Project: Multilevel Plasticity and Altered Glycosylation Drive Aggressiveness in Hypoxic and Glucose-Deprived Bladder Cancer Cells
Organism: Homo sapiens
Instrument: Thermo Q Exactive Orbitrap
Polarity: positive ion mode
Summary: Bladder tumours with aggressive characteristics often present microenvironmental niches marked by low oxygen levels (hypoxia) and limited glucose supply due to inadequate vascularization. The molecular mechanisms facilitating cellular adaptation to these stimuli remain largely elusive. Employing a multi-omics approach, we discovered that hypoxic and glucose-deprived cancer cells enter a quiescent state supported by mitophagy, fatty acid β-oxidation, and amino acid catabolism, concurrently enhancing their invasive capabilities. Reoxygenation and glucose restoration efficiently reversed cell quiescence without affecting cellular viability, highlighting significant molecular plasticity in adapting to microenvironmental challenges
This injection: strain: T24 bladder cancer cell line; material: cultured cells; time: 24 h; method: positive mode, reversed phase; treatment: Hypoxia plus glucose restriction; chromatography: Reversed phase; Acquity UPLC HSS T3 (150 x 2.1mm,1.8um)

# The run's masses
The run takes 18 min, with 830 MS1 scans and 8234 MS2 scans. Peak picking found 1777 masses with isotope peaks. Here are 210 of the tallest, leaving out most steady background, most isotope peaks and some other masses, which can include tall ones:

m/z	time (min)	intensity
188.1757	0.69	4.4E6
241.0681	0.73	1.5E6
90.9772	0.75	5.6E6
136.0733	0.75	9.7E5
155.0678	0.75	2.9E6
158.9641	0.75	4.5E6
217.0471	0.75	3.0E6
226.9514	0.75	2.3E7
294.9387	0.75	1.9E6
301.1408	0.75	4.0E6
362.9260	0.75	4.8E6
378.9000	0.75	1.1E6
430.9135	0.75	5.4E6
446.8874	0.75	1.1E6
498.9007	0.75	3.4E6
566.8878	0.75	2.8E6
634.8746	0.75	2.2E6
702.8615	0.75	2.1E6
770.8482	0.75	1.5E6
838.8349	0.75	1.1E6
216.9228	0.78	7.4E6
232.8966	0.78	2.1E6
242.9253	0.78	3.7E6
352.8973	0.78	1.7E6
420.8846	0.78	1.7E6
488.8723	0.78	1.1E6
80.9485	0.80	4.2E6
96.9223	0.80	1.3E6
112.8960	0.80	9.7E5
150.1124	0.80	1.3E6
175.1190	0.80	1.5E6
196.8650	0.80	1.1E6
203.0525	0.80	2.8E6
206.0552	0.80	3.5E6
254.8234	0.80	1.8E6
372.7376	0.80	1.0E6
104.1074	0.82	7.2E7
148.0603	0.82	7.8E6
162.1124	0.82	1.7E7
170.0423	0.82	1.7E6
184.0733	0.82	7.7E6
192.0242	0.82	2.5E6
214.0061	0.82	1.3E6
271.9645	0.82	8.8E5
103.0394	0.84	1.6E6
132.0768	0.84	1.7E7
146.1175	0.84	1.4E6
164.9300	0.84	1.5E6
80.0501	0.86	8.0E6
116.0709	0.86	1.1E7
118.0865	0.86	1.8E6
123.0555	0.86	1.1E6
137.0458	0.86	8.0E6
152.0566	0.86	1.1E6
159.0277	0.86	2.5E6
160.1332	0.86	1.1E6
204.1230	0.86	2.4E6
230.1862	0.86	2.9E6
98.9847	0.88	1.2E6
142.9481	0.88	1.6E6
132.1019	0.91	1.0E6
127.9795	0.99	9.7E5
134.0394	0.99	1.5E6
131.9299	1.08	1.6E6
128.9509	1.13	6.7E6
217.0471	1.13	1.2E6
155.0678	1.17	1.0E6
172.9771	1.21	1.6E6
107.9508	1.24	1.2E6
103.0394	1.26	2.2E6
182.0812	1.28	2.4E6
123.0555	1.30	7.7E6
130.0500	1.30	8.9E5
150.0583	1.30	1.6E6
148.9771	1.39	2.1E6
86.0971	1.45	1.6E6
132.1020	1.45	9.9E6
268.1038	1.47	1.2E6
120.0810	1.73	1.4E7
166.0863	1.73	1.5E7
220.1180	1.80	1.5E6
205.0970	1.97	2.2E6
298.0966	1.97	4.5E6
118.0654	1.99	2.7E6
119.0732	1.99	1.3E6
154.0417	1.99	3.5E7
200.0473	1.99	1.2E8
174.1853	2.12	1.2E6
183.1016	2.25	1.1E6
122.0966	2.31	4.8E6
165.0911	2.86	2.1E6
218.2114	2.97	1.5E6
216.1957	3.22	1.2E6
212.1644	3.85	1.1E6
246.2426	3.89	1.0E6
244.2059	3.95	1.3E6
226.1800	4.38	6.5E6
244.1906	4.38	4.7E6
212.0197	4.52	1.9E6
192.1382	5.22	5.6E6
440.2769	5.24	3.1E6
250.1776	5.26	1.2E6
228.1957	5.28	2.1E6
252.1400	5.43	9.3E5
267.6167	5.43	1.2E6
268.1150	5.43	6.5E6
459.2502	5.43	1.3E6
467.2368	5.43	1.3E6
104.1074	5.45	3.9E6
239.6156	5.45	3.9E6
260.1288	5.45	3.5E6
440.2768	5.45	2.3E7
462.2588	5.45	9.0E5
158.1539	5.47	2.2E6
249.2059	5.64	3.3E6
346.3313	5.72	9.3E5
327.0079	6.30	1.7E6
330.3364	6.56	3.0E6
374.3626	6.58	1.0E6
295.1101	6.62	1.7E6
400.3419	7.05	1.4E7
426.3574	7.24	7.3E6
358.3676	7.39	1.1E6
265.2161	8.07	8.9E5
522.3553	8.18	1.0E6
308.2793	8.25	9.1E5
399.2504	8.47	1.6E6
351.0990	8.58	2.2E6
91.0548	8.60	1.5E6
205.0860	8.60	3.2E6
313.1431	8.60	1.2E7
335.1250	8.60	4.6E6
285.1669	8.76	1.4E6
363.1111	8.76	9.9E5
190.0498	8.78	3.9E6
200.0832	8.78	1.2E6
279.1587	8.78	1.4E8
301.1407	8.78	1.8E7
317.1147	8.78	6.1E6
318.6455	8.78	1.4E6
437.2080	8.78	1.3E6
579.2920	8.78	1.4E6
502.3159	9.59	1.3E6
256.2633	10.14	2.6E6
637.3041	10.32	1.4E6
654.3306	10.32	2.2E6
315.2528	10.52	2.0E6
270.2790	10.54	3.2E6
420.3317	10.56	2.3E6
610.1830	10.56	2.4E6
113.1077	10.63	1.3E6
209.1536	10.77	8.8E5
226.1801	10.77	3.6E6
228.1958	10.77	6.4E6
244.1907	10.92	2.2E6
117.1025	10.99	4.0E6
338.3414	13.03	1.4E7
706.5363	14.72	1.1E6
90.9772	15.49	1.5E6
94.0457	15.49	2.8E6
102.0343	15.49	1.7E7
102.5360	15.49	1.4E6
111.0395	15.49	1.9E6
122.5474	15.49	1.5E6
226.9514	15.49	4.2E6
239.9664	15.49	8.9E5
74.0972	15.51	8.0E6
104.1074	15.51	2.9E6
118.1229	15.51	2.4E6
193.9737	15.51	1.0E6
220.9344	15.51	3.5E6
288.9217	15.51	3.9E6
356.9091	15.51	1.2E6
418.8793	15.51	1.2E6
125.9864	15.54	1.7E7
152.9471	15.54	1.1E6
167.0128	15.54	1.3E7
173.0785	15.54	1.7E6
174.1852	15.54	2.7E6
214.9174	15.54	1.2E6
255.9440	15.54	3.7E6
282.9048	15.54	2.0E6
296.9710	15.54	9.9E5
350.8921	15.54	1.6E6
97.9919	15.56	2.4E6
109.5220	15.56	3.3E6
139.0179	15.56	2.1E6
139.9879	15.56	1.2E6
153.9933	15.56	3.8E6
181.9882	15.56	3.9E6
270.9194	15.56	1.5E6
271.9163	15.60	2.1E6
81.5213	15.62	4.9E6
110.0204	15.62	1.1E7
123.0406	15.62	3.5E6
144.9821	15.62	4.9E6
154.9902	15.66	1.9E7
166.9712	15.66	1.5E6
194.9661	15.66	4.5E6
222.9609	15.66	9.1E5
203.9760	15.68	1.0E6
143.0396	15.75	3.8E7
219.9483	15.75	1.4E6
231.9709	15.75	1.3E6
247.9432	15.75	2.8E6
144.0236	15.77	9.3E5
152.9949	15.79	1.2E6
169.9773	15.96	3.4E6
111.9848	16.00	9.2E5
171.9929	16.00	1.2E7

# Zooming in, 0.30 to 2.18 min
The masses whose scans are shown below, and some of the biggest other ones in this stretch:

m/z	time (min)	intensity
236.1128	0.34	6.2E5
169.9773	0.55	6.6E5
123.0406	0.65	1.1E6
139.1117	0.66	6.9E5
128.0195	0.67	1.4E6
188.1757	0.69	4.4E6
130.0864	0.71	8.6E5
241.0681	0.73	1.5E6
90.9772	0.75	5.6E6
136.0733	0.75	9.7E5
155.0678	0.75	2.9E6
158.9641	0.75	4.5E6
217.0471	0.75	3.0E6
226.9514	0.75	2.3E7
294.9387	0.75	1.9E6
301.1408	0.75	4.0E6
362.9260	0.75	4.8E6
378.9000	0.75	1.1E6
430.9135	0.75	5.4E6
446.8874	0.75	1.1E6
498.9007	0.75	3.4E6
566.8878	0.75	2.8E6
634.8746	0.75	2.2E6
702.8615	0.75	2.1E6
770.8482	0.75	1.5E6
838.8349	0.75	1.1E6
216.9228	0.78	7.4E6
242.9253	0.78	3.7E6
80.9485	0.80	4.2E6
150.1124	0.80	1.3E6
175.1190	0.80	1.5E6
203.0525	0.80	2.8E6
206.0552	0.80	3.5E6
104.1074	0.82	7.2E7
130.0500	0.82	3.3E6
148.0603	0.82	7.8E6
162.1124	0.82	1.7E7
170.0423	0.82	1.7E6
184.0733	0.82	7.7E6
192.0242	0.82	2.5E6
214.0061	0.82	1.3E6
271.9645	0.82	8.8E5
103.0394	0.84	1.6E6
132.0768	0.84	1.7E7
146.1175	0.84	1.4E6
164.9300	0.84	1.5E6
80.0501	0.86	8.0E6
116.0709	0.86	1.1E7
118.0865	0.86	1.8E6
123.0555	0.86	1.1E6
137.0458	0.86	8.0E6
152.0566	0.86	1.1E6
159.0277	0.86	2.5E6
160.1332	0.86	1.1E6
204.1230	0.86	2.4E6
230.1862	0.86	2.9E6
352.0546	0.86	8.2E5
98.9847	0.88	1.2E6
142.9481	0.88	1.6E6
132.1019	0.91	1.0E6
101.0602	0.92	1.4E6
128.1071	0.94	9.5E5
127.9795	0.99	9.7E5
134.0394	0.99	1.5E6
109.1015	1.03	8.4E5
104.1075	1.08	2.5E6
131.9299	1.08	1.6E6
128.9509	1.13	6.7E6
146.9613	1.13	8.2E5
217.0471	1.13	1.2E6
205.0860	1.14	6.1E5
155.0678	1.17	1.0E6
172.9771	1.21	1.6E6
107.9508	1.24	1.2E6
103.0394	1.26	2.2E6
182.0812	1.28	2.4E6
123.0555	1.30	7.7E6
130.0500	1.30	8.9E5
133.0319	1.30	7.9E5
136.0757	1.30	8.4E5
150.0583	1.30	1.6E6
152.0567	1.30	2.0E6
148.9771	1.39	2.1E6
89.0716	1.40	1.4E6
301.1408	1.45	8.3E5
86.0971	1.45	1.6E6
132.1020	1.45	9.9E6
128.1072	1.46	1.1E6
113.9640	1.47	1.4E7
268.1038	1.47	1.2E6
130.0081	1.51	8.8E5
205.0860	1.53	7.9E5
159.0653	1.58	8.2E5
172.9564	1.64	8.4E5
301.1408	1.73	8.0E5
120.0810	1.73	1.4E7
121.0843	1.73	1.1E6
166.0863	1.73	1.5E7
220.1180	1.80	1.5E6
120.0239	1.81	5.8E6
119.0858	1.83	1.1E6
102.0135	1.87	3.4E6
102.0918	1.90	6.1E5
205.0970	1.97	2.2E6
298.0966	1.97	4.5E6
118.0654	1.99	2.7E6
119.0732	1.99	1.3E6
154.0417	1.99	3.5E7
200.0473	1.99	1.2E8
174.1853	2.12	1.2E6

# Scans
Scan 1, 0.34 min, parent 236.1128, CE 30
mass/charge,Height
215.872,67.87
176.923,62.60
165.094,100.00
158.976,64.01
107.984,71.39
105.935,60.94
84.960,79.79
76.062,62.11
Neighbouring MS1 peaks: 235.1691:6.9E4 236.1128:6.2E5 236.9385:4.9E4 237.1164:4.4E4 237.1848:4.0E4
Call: Ion formula probably C9H18NO6+. This scan alone may not settle the call. Much of the strong signal is not assigned to this ion.

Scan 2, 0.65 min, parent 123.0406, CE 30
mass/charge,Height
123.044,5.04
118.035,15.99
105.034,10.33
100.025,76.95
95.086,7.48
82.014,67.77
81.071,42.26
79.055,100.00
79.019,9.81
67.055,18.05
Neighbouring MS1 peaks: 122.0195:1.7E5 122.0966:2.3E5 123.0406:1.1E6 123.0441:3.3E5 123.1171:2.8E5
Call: Probably not a sample metabolite as such: magnesium adduct ion, MgC4H7N2O+. This scan alone may not settle the call. (p = 0.90)

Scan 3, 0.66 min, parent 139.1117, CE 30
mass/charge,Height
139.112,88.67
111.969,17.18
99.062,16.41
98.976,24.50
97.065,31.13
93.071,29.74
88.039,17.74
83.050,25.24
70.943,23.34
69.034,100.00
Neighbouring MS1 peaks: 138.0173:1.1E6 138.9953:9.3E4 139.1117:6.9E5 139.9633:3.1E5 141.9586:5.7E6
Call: Ion formula C9H15O+; adduct and structure open. (p = 1.00).
Ranked candidates for C9H14O [M+H]+:
0.09 Isophorone, CC1=CC(=O)CC(C)(C)C1
0.07 nona-1,3-dien-1-one, CCCCCC=CC=C=O
0.05 5-ethyl-3-methylcyclohex-2-en-1-one, CCC1CC(=O)C=C(C)C1
0.04 2-pentylfuran, CCCCCc1ccco1
0.04 6-ethyl-3-methylcyclohex-2-en-1-one, CCC1CCC(C)=CC1=O
0.71 other
Peak formulas, by exact mass:
69.034 C4H5O+ (C5H10 lost)
83.050 C5H7O+ (C4H8 lost)
93.071 C7H9+ (C2H6O lost)
97.065 C6H9O+ (C3H6 lost)
139.112 C9H15O+ precursor

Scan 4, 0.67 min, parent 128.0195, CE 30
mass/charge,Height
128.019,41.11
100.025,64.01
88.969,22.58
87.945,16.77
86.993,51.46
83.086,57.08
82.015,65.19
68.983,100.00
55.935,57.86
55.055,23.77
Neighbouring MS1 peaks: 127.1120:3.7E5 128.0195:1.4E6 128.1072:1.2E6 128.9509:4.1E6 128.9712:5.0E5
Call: Probably not a sample metabolite as such: magnesium adduct ion, MgC3H6NO3+. This scan alone may not settle the call. (p = 0.81)

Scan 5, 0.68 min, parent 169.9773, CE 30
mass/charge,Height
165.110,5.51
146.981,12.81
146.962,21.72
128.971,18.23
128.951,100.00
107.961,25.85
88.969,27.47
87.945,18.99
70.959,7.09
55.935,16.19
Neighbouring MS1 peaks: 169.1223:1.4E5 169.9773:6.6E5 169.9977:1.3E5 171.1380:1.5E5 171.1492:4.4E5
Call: Reads as inorganic or metal-containing ion. (p = 0.80)

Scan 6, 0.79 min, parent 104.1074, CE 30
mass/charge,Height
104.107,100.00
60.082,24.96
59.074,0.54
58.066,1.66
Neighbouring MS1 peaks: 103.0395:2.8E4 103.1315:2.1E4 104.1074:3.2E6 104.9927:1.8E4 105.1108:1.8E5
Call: Choline, C[N+](C)(C)CCO; C5H14NO, [M]+. No standard was run. (p = 0.93). Class: Organonitrogen compounds.
Ranked candidates for C5H14NO [M]+:
0.93 Choline, C[N+](C)(C)CCO
0.07 other
Peak formulas, by exact mass:
58.066 C3H8N+ dimethyliminium
60.082 C3H10N+ protonated trimethylamine
104.107 C5H14NO+ precursor

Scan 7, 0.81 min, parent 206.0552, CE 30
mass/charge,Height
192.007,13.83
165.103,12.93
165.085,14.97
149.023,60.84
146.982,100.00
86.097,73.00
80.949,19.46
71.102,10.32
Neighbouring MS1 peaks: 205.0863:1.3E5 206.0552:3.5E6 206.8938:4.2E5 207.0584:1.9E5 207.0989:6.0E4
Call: Ion formula C5H14NNaO4P+; adduct and structure open. This ion alone may not settle the call. (p = 0.98).
Peak formulas, by exact mass:
86.097 C5H12N+
146.982 C2H5NaO4P+ (C3H9N lost)

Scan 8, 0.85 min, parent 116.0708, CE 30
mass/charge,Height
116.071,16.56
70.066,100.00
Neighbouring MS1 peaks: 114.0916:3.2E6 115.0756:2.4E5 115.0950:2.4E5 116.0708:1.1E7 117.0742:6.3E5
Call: Ion formula C5H10NO2+; adduct and structure open. (p = 1.00). Class: Carboxylic acids and derivatives. May be an in-source fragment.
Peak formulas, by exact mass:
70.066 C4H8N+ (CH2O2 lost)
116.071 C5H10NO2+ precursor

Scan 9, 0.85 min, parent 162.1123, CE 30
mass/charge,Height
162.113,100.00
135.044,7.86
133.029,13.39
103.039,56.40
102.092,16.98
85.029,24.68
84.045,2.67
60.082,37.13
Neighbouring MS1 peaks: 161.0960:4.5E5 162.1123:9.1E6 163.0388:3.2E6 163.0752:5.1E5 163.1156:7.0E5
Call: Ion formula C7H16NO3+; adduct and structure open. (p = 1.00). Class: Organonitrogen compounds.
Peak formulas, by exact mass:
60.082 C3H10N+
84.045 C4H6NO+
85.029 C4H5O2+
102.092 C5H12NO+ (C2H4O2 lost)
103.039 C4H7O3+ (C3H9N lost)
162.113 C7H16NO3+ precursor

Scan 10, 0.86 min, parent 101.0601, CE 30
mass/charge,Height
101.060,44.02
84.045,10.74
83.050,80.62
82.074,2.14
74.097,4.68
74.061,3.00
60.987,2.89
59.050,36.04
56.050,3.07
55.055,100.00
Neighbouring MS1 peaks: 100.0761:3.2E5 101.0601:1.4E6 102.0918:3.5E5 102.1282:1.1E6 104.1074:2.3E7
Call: Ion formula C5H9O2+; adduct and structure open. (p = 1.00).
Peak formulas, by exact mass:
55.055 C4H7+ (CH2O2 lost)
59.050 C3H7O+ (C2H2O lost)
83.050 C5H7O+ (H2O lost)
101.060 C5H9O2+ precursor

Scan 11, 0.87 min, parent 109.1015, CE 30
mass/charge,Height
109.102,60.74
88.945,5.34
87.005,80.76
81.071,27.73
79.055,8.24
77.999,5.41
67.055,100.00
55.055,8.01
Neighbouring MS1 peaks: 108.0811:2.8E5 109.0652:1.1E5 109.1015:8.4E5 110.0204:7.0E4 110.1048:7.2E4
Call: Ion formula C8H13+; adduct and structure open. (p = 1.00).
Peak formulas, by exact mass:
55.055 C4H7+ (C4H6 lost)
67.055 C5H7+ (C3H6 lost)
79.055 C6H7+ (C2H6 lost)
81.071 C6H9+ (C2H4 lost)
109.102 C8H13+ precursor

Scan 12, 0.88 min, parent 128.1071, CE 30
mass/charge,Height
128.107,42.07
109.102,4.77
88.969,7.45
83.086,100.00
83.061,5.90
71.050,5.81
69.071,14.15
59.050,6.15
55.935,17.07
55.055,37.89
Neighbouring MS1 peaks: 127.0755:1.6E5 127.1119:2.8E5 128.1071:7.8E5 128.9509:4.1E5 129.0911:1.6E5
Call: Ion formula C7H14NO+; adduct and structure open. (p = 1.00).
Peak formulas, by exact mass:
55.055 C4H7+ (C3H7NO lost)
59.050 C3H7O+ (C4H7N lost)
69.071 C5H9+ (C2H5NO lost)
71.050 C4H7O+ (C3H7N lost)
83.086 C6H11+ (CH3NO lost)
128.107 C7H14NO+ precursor

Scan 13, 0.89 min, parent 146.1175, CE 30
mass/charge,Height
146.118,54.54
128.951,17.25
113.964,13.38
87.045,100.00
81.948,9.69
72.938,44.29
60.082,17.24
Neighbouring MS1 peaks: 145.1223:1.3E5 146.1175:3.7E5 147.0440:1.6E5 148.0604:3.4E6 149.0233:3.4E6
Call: Ion formula C7H16NO2+; adduct and structure open. (p = 1.00).
Peak formulas, by exact mass:
60.082 C3H10N+ (C4H6O2 lost)
87.045 C4H7O2+ (C3H9N lost)
146.118 C7H16NO2+ precursor

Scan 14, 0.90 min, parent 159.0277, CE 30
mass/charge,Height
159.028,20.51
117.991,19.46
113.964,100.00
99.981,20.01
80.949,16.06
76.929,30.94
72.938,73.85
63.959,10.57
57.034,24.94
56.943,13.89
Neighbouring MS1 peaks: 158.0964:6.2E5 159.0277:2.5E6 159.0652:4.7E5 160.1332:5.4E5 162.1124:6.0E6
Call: Ion formula C5H4N4NaO+; adduct and structure open. This ion alone may not settle the call. Much of the strong signal is not assigned to this ion.

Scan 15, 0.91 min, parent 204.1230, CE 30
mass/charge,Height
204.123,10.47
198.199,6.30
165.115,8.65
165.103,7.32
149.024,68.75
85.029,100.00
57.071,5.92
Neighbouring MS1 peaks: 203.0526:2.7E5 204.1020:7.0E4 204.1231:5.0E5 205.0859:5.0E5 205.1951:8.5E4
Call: Ion formula C9H18NO4+; adduct and structure open. (p = 0.97).
Peak formulas, by exact mass:
57.071 C4H9+
85.029 C4H5O2+
204.123 C9H18NO4+ precursor

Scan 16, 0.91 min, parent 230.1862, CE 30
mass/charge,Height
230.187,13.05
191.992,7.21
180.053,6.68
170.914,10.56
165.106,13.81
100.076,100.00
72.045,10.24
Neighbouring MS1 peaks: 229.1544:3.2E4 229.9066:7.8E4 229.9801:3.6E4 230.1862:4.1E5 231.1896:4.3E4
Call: Small ions: 100.076 C5H10NO+, 72.045 C3H6NO+. Ranked ion formulas (unconfirmed): C11H24N3O2+ 0.33.

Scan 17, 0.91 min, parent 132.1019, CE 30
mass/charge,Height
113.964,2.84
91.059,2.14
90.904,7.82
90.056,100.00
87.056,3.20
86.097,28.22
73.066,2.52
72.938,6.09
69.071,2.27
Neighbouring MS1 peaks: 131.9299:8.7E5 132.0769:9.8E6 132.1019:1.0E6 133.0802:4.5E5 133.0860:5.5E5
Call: Likely formula C6H13NO2 ([M+H]+, ion C6H14NO2+). (p = 0.97). Class: Carboxylic acids and derivatives.
Ranked candidates for C6H13NO2 [M+H]+:
0.05 2-(propan-2-ylamino)propanoic acid, CC(C)NC(C)C(=O)O
0.05 Leucine, CC(C)CC(N)C(=O)O
0.90 other
Peak formulas, by exact mass:
86.097 C5H12N+ (CH2O2 lost)
90.056 C3H8NO2+ (C3H6 lost)

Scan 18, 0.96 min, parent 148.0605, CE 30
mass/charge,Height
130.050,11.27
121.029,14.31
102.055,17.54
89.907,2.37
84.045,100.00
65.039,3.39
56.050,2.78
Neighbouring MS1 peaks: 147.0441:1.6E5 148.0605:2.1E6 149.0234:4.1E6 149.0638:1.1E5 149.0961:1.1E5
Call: Putatively glutamic acid (C5H9NO4, [M+H]+): NC(CCC(=O)O)C(=O)O. Belongs to Carboxylic acids and derivatives.
Peak formulas, by exact mass:
56.050 C3H6N+ (C2H4O4 lost)
84.045 C4H6NO+ (CH2O2 + H2O lost)
102.055 C4H8NO2+ (CH2O2 lost)
130.050 C5H8NO3+ (H2O lost)

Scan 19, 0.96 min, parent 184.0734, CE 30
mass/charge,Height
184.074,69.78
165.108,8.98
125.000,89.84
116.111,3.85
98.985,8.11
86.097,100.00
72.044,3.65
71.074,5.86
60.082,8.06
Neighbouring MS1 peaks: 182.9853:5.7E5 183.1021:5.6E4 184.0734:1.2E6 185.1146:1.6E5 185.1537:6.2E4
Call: [M]+, C5H15NO4P, C[N+](C)(C)CCOP(=O)(O)O, Phosphocholine [level 2]. Compound class: Organonitrogen compounds.
Peak formulas, by exact mass:
60.082 C3H10N+ protonated trimethylamine
86.097 C5H12N+ (H3PO4 lost)
98.985 H4O4P+ (C5H11N lost)
125.000 C2H6O4P+ (C3H9N lost)
184.074 C5H15NO4P+ precursor

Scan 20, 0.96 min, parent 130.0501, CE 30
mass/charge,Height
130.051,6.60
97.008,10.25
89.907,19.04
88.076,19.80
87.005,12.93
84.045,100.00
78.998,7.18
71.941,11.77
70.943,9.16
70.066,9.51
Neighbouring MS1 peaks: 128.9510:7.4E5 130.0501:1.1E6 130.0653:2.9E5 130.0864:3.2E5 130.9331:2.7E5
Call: Comes out with scan 18, whose fragments include this mass, so it may be a piece broken off in the ion source. Without that clue: Ion formula C5H8NO3+; adduct and structure open. (p = 1.00).
Ranked candidates for C5H7NO3 [M+H]+:
0.07 Pyroglutamic acid, O=C1CCC(C(=O)O)N1
0.05 4-Oxoproline, O=C1CNC(C(=O)O)C1
0.04 [(2R)-5-oxopyrrolidin-2-yl] formate, O=COC1CCC(=O)N1
0.84 other
Peak formulas, by exact mass:
84.045 C4H6NO+ (CH2O2 lost)
130.051 C5H8NO3+ precursor

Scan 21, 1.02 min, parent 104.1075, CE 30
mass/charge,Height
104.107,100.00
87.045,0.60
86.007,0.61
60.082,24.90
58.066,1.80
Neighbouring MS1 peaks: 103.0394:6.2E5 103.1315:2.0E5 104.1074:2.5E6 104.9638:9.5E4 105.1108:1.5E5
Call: Choline, C[N+](C)(C)CCO; C5H14NO, [M]+. No standard was run. (p = 0.93). Class: Organonitrogen compounds.
Ranked candidates for C5H14NO [M]+:
0.93 Choline, C[N+](C)(C)CCO
0.07 other
Peak formulas, by exact mass:
58.066 C3H8N+ dimethyliminium
60.082 C3H10N+ protonated trimethylamine
104.107 C5H14NO+ precursor

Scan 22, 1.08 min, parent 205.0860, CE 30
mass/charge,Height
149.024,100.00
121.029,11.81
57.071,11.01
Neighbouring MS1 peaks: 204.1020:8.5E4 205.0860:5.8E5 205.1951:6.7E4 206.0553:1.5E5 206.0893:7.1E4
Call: Ion formula C12H13O3+; adduct and structure open. (p = 1.00).
Ranked candidates for C12H14O4 [M+H-H2O]+:
0.27 Diethyl phthalate, CCOC(=O)c1ccccc1C(=O)OCC
0.05 Monobutyl phthalate, CCCCOC(=O)c1ccccc1C(=O)O
0.68 other
Peak formulas, by exact mass:
57.071 C4H9+
121.029 C7H5O2+ (C5H8O lost)
149.024 C8H5O3+ (C4H8 lost)

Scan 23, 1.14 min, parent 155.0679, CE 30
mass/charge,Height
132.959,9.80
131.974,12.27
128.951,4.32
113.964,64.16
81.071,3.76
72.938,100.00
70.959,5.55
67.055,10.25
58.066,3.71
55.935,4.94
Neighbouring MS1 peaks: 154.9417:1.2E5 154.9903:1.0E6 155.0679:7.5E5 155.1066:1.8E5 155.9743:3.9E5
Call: Ion formula C6H12NaO3+; adduct and structure open. This ion alone may not settle the call. Much of the strong signal is not assigned to this ion. The spectrum may be mixed.

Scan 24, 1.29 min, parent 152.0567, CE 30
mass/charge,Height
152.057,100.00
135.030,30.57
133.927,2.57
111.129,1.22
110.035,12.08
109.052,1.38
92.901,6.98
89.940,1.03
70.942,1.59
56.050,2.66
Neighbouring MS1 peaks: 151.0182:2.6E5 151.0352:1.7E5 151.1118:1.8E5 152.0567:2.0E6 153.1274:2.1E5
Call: Ion formula C5H6N5O+; adduct and structure open. (p = 1.00).
Peak formulas, by exact mass:
56.050 C3H6N+ (C2N4O lost)
109.052 C4H5N4+ (HNCO lost)
110.035 C4H4N3O+ (CH2N2 lost)
135.030 C5H3N4O+ (NH3 lost)
152.057 C5H6N5O+ precursor

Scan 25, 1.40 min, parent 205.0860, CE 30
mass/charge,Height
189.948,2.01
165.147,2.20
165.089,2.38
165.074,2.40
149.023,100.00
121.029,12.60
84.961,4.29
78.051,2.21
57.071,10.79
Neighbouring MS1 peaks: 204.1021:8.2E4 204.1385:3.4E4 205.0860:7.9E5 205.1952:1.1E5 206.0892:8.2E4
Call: Ion formula C12H13O3+; adduct and structure open. (p = 1.00).
Peak formulas, by exact mass:
57.071 C4H9+
121.029 C7H5O2+ (C5H8O lost)
149.023 C8H5O3+ (C4H8 lost)

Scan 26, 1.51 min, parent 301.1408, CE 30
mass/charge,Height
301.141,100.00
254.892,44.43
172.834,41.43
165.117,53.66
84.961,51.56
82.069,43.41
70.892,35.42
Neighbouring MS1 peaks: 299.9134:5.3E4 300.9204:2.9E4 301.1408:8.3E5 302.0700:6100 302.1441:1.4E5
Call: Ion formula probably C16H22NaO4+. This scan alone may not settle the call. Much of the strong signal is not assigned to this ion.

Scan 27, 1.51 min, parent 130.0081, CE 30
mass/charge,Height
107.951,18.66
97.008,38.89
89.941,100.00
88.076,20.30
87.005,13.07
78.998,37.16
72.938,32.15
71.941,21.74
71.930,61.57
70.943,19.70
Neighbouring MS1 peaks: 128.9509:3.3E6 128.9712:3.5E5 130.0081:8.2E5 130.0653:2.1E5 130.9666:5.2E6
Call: Reads as inorganic or metal-containing ion. (p = 0.80) The spectrum may be mixed.

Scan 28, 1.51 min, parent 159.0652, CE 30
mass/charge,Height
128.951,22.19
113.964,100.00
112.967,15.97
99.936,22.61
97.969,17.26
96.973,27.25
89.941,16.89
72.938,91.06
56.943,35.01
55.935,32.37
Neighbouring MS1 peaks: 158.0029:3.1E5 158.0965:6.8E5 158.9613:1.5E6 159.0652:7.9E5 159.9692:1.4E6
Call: Ion formula C7H11O4+; adduct and structure open. May be an in-source fragment. Much of the strong signal is not assigned to this ion. The spectrum may be mixed.

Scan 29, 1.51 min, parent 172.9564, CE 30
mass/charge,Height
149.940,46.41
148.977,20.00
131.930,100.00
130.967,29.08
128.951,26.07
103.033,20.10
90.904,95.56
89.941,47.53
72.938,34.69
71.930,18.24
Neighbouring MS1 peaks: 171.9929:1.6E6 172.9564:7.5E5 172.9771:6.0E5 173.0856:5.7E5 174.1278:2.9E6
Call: Reads as inorganic or metal-containing ion. (p = 0.80) The spectrum may be mixed.

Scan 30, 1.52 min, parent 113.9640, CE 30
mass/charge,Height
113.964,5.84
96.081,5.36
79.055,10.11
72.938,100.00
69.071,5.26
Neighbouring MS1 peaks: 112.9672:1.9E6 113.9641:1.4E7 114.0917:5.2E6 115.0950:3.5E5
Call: Not annotated.

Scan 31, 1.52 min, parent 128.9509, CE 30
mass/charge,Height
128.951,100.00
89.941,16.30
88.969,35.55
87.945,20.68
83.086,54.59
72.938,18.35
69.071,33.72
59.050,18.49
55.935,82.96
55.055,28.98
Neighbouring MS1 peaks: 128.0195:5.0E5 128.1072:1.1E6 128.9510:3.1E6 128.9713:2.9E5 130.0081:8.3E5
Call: Probably not a sample metabolite as such: iron adduct ion, FeC2H3NO2+. (p = 0.97)

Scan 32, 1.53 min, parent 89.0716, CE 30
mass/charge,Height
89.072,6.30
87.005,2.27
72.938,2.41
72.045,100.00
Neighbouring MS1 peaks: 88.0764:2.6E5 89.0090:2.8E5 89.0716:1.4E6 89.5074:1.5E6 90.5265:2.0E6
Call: Likely formula C3H8N2O ([M+H]+, ion C3H9N2O+). (p = 0.79) The spectrum may be mixed.
Ranked candidates for C3H8N2O [M+H]+:
0.07 1,1-Dimethylurea, CN(C)C(N)=O
0.07 beta-alaninamide, NCCC(N)=O
0.86 other
Peak formulas, by exact mass:
72.045 C3H6NO+ (NH3 lost)
89.072 C3H9N2O+ precursor

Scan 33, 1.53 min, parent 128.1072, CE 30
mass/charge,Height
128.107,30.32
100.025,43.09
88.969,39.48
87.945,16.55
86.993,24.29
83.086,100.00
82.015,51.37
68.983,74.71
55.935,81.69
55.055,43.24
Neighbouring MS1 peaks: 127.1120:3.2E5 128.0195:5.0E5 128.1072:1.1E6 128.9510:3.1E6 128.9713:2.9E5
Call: Ion formula probably C7H14NO+. The call may need more than this one scan. Much of the strong signal is not assigned to this ion.

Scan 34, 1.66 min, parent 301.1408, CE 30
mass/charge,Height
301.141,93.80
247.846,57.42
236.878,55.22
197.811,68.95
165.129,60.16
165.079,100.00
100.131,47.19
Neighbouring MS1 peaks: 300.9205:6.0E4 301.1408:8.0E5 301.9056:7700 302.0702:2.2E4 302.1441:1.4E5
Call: Ion formula C16H22NaO4+; adduct and structure open. This ion alone may not settle the call. Much of the strong signal is not assigned to this ion.

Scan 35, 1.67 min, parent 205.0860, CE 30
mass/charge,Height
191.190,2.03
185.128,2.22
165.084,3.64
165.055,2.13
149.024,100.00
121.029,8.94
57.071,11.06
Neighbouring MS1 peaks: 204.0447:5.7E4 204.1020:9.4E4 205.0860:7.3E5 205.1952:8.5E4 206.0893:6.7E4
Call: Ion formula C12H13O3+; adduct and structure open. (p = 1.00). Class: Benzene and substituted derivatives.
Peak formulas, by exact mass:
57.071 C4H9+
121.029 C7H5O2+ (C5H8O lost)
149.024 C8H5O3+ (C4H8 lost)

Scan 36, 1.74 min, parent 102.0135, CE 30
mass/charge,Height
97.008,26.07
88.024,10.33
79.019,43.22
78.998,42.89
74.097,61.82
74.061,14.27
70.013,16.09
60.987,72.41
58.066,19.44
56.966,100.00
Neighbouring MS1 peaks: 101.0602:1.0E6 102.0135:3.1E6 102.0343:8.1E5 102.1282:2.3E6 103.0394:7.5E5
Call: Unknown. The spectrum may be mixed.

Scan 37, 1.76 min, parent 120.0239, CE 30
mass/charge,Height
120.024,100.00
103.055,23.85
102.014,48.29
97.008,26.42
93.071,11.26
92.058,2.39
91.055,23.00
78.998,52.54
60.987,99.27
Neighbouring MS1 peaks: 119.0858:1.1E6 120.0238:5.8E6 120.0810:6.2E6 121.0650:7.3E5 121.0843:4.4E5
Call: Neutral losses: H2O to 102.014. The spectrum may be mixed.

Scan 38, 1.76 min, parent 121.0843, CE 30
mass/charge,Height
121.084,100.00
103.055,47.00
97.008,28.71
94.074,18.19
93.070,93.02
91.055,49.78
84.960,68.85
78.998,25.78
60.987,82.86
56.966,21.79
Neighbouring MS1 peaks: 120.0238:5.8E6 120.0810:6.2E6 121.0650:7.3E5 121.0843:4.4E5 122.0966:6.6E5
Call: Ion formula probably C8H10N+. The selected precursor is its M+1 isotope peak. The spectrum may be mixed.

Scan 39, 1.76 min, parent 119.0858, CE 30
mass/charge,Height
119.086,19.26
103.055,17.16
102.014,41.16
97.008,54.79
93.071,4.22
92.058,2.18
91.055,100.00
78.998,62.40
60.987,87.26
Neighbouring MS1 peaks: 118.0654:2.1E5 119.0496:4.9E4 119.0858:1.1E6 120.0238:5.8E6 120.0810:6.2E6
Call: Neutral losses: C2H4 to 91.055. Small ions: 103.055 C8H7+, 91.055 C7H7+.

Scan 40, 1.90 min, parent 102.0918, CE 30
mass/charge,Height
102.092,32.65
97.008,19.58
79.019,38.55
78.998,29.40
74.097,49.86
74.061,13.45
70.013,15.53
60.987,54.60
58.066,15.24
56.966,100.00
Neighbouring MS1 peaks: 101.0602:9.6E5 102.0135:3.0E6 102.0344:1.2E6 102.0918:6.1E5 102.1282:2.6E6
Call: Ion formula probably C5H12NO+. The call may need more than this one scan. The spectrum may be mixed.

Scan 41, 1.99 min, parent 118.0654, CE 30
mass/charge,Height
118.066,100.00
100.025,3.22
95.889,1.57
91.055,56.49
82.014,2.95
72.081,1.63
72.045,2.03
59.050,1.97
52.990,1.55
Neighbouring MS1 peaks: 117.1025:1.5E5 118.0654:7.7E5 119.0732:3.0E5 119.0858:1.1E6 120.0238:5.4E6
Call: Ion formula C8H8N+; adduct and structure open. May be an in-source fragment. (p = 0.98).
Peak formulas, by exact mass:
91.055 C7H7+ (HCN lost)
118.066 C8H8N+ precursor

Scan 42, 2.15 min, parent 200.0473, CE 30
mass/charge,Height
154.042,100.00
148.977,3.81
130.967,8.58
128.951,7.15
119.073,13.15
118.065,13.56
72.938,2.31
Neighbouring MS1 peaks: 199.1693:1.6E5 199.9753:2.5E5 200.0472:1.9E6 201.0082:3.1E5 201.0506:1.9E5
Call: [M+H]+, C9H10ClNO2, NC(Cc1ccc(Cl)cc1)C(=O)O, Fenclonine [level 2] Isomers are not excluded. (Carboxylic acids and derivatives).
Peak formulas, by exact mass:
118.065 C8H8N+ (CH3ClO2 lost)
119.073 C8H9N+•
154.042 C8H9ClN+ (CH2O2 lost)

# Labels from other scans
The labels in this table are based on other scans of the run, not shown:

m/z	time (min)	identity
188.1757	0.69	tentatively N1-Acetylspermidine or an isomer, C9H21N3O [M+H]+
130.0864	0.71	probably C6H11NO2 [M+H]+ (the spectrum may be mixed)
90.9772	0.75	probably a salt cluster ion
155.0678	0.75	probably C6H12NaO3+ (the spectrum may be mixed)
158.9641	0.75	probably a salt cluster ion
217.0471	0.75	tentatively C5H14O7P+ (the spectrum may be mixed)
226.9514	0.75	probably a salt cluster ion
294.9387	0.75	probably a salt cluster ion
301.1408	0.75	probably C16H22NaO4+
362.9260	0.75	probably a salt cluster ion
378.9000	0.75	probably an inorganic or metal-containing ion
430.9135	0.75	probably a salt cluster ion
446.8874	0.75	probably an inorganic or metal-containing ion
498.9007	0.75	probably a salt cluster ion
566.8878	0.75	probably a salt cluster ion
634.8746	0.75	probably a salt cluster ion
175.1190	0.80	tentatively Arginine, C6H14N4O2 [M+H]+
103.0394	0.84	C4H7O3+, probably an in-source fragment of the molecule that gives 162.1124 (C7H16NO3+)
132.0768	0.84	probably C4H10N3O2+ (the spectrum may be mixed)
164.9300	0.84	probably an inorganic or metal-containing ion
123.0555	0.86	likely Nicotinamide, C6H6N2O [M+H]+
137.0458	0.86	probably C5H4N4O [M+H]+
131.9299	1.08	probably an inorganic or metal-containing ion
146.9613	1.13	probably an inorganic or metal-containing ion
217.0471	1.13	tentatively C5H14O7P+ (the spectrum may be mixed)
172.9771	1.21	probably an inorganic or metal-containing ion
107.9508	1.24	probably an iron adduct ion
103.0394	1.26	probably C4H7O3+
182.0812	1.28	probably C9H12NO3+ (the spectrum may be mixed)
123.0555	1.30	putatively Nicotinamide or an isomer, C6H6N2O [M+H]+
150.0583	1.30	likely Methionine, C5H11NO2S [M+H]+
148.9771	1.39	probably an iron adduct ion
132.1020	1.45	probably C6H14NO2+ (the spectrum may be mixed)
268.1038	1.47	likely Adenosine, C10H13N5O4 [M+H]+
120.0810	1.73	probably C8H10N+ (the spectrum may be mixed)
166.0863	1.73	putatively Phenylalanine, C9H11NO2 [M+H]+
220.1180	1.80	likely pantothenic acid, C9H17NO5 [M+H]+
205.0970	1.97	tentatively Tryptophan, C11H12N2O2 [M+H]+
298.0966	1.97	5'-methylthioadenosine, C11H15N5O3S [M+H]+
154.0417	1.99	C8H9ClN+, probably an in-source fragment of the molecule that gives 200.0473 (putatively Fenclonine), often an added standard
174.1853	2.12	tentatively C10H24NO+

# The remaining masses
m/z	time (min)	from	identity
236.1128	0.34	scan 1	tentatively C9H18NO6+ (the spectrum may be mixed)
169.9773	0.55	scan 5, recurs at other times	probably an inorganic or metal-containing ion (perhaps background, or a peak's tail)
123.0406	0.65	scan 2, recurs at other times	probably a magnesium adduct ion (perhaps background, or a peak's tail)
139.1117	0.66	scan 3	C9H15O+
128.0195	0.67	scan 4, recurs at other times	probably a magnesium adduct ion (perhaps background, or a peak's tail)
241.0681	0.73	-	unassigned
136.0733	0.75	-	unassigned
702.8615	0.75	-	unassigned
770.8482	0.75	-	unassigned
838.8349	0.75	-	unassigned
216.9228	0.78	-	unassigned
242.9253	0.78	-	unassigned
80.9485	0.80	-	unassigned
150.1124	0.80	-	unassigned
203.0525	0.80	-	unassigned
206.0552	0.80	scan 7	probably C5H14NNaO4P+
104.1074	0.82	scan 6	Choline, C5H14NO [M]+
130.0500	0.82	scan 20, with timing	C5H8NO3+, probably an in-source fragment of the molecule that gives 148.0603 (putatively glutamic acid)
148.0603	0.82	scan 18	putatively glutamic acid, C5H9NO4 [M+H]+
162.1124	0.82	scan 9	C7H16NO3+
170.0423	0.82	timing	probably [M+Na]+ of the molecule that gives 148.0603 (putatively glutamic acid)
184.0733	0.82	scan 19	putatively Phosphocholine, C5H15NO4P [M]+
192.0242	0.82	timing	probably [M+2Na-H]+ of the molecule that gives 148.0603 (putatively glutamic acid)
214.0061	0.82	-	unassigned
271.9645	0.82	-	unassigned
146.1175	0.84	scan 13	C7H16NO2+
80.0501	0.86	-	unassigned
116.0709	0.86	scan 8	C5H10NO2+
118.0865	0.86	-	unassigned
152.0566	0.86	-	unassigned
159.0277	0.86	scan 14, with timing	probably [M+Na]+ of the molecule that gives 137.0458 (C5H4N4O)
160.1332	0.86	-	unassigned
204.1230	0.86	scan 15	C9H18NO4+
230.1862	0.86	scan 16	unassigned
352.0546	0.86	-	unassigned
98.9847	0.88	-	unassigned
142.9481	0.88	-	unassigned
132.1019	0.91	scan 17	probably C6H13NO2 [M+H]+
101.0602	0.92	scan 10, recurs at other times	C5H9O2+ (perhaps background, or a peak's tail)
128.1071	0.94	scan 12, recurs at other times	C7H14NO+ (perhaps background, or a peak's tail)
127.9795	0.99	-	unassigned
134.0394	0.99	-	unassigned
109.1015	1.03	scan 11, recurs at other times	C8H13+ (perhaps background, or a peak's tail)
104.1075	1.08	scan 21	Choline, C5H14NO [M]+
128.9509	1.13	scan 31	probably an iron adduct ion
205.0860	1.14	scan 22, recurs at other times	C12H13O3+ (perhaps background, or a peak's tail)
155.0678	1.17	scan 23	probably C6H12NaO3+ (the spectrum may be mixed)
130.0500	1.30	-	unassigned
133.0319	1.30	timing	probably [M+H-NH3]+ of the molecule that gives 150.0583 (likely Methionine)
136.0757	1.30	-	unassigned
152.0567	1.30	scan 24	C5H6N5O+
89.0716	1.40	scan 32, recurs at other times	probably C3H8N2O [M+H]+ (the spectrum may be mixed) (perhaps background, or a peak's tail)
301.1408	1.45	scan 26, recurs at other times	tentatively C16H22NaO4+ (the spectrum may be mixed) (perhaps background, or a peak's tail)
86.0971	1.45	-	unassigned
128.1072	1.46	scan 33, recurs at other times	tentatively C7H14NO+ (the spectrum may be mixed) (perhaps background, or a peak's tail)
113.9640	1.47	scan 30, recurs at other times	unassigned (perhaps background, or a peak's tail)
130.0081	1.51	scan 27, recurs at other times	probably an inorganic or metal-containing ion (perhaps background, or a peak's tail)
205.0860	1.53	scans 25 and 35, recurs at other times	C12H13O3+ (perhaps background, or a peak's tail)
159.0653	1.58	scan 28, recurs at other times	probably C7H11O4+ (the spectrum may be mixed) (perhaps background, or a peak's tail)
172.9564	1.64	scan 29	probably an inorganic or metal-containing ion
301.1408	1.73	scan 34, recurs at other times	probably C16H22NaO4+ (the spectrum may be mixed) (perhaps background, or a peak's tail)
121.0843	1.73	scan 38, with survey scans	probably an isotope peak of 120.0810
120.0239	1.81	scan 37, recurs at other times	unassigned (perhaps background, or a peak's tail)
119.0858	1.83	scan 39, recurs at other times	unassigned (perhaps background, or a peak's tail)
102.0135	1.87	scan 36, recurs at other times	unassigned (perhaps background, or a peak's tail)
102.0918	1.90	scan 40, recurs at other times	tentatively C5H12NO+ (the spectrum may be mixed) (perhaps background, or a peak's tail)
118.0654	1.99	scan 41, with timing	C8H8N+, probably an in-source fragment of the molecule that gives 200.0473 (putatively Fenclonine), often an added standard
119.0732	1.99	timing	probably an in-source fragment of the molecule that gives 200.0473 (putatively Fenclonine), often an added standard
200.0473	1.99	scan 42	putatively Fenclonine, C9H10ClNO2 [M+H]+, often an added standard

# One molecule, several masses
- At 0.82 min, 4 masses probably come from one molecule, putatively glutamic acid (C5H9NO4): 148.0603 [M+H]+, 170.0423 [M+Na]+, 192.0242 [M+2Na-H]+ and 130.0500 fragment.
- At 0.86 min, 2 masses probably come from one molecule, C5H4N4O: 137.0458 [M+H]+ and 159.0277 [M+Na]+.
- At 1.30 min, 2 masses probably come from one molecule, likely Methionine (C5H11NO2S): 150.0583 [M+H]+ and 133.0319 [M+H-NH3]+.
- At 1.99 min, 4 masses probably come from one molecule, putatively Fenclonine (C9H10ClNO2), often an added standard: 200.0473 [M+H]+, 118.0654 fragment, 119.0732 fragment and 154.0417 fragment.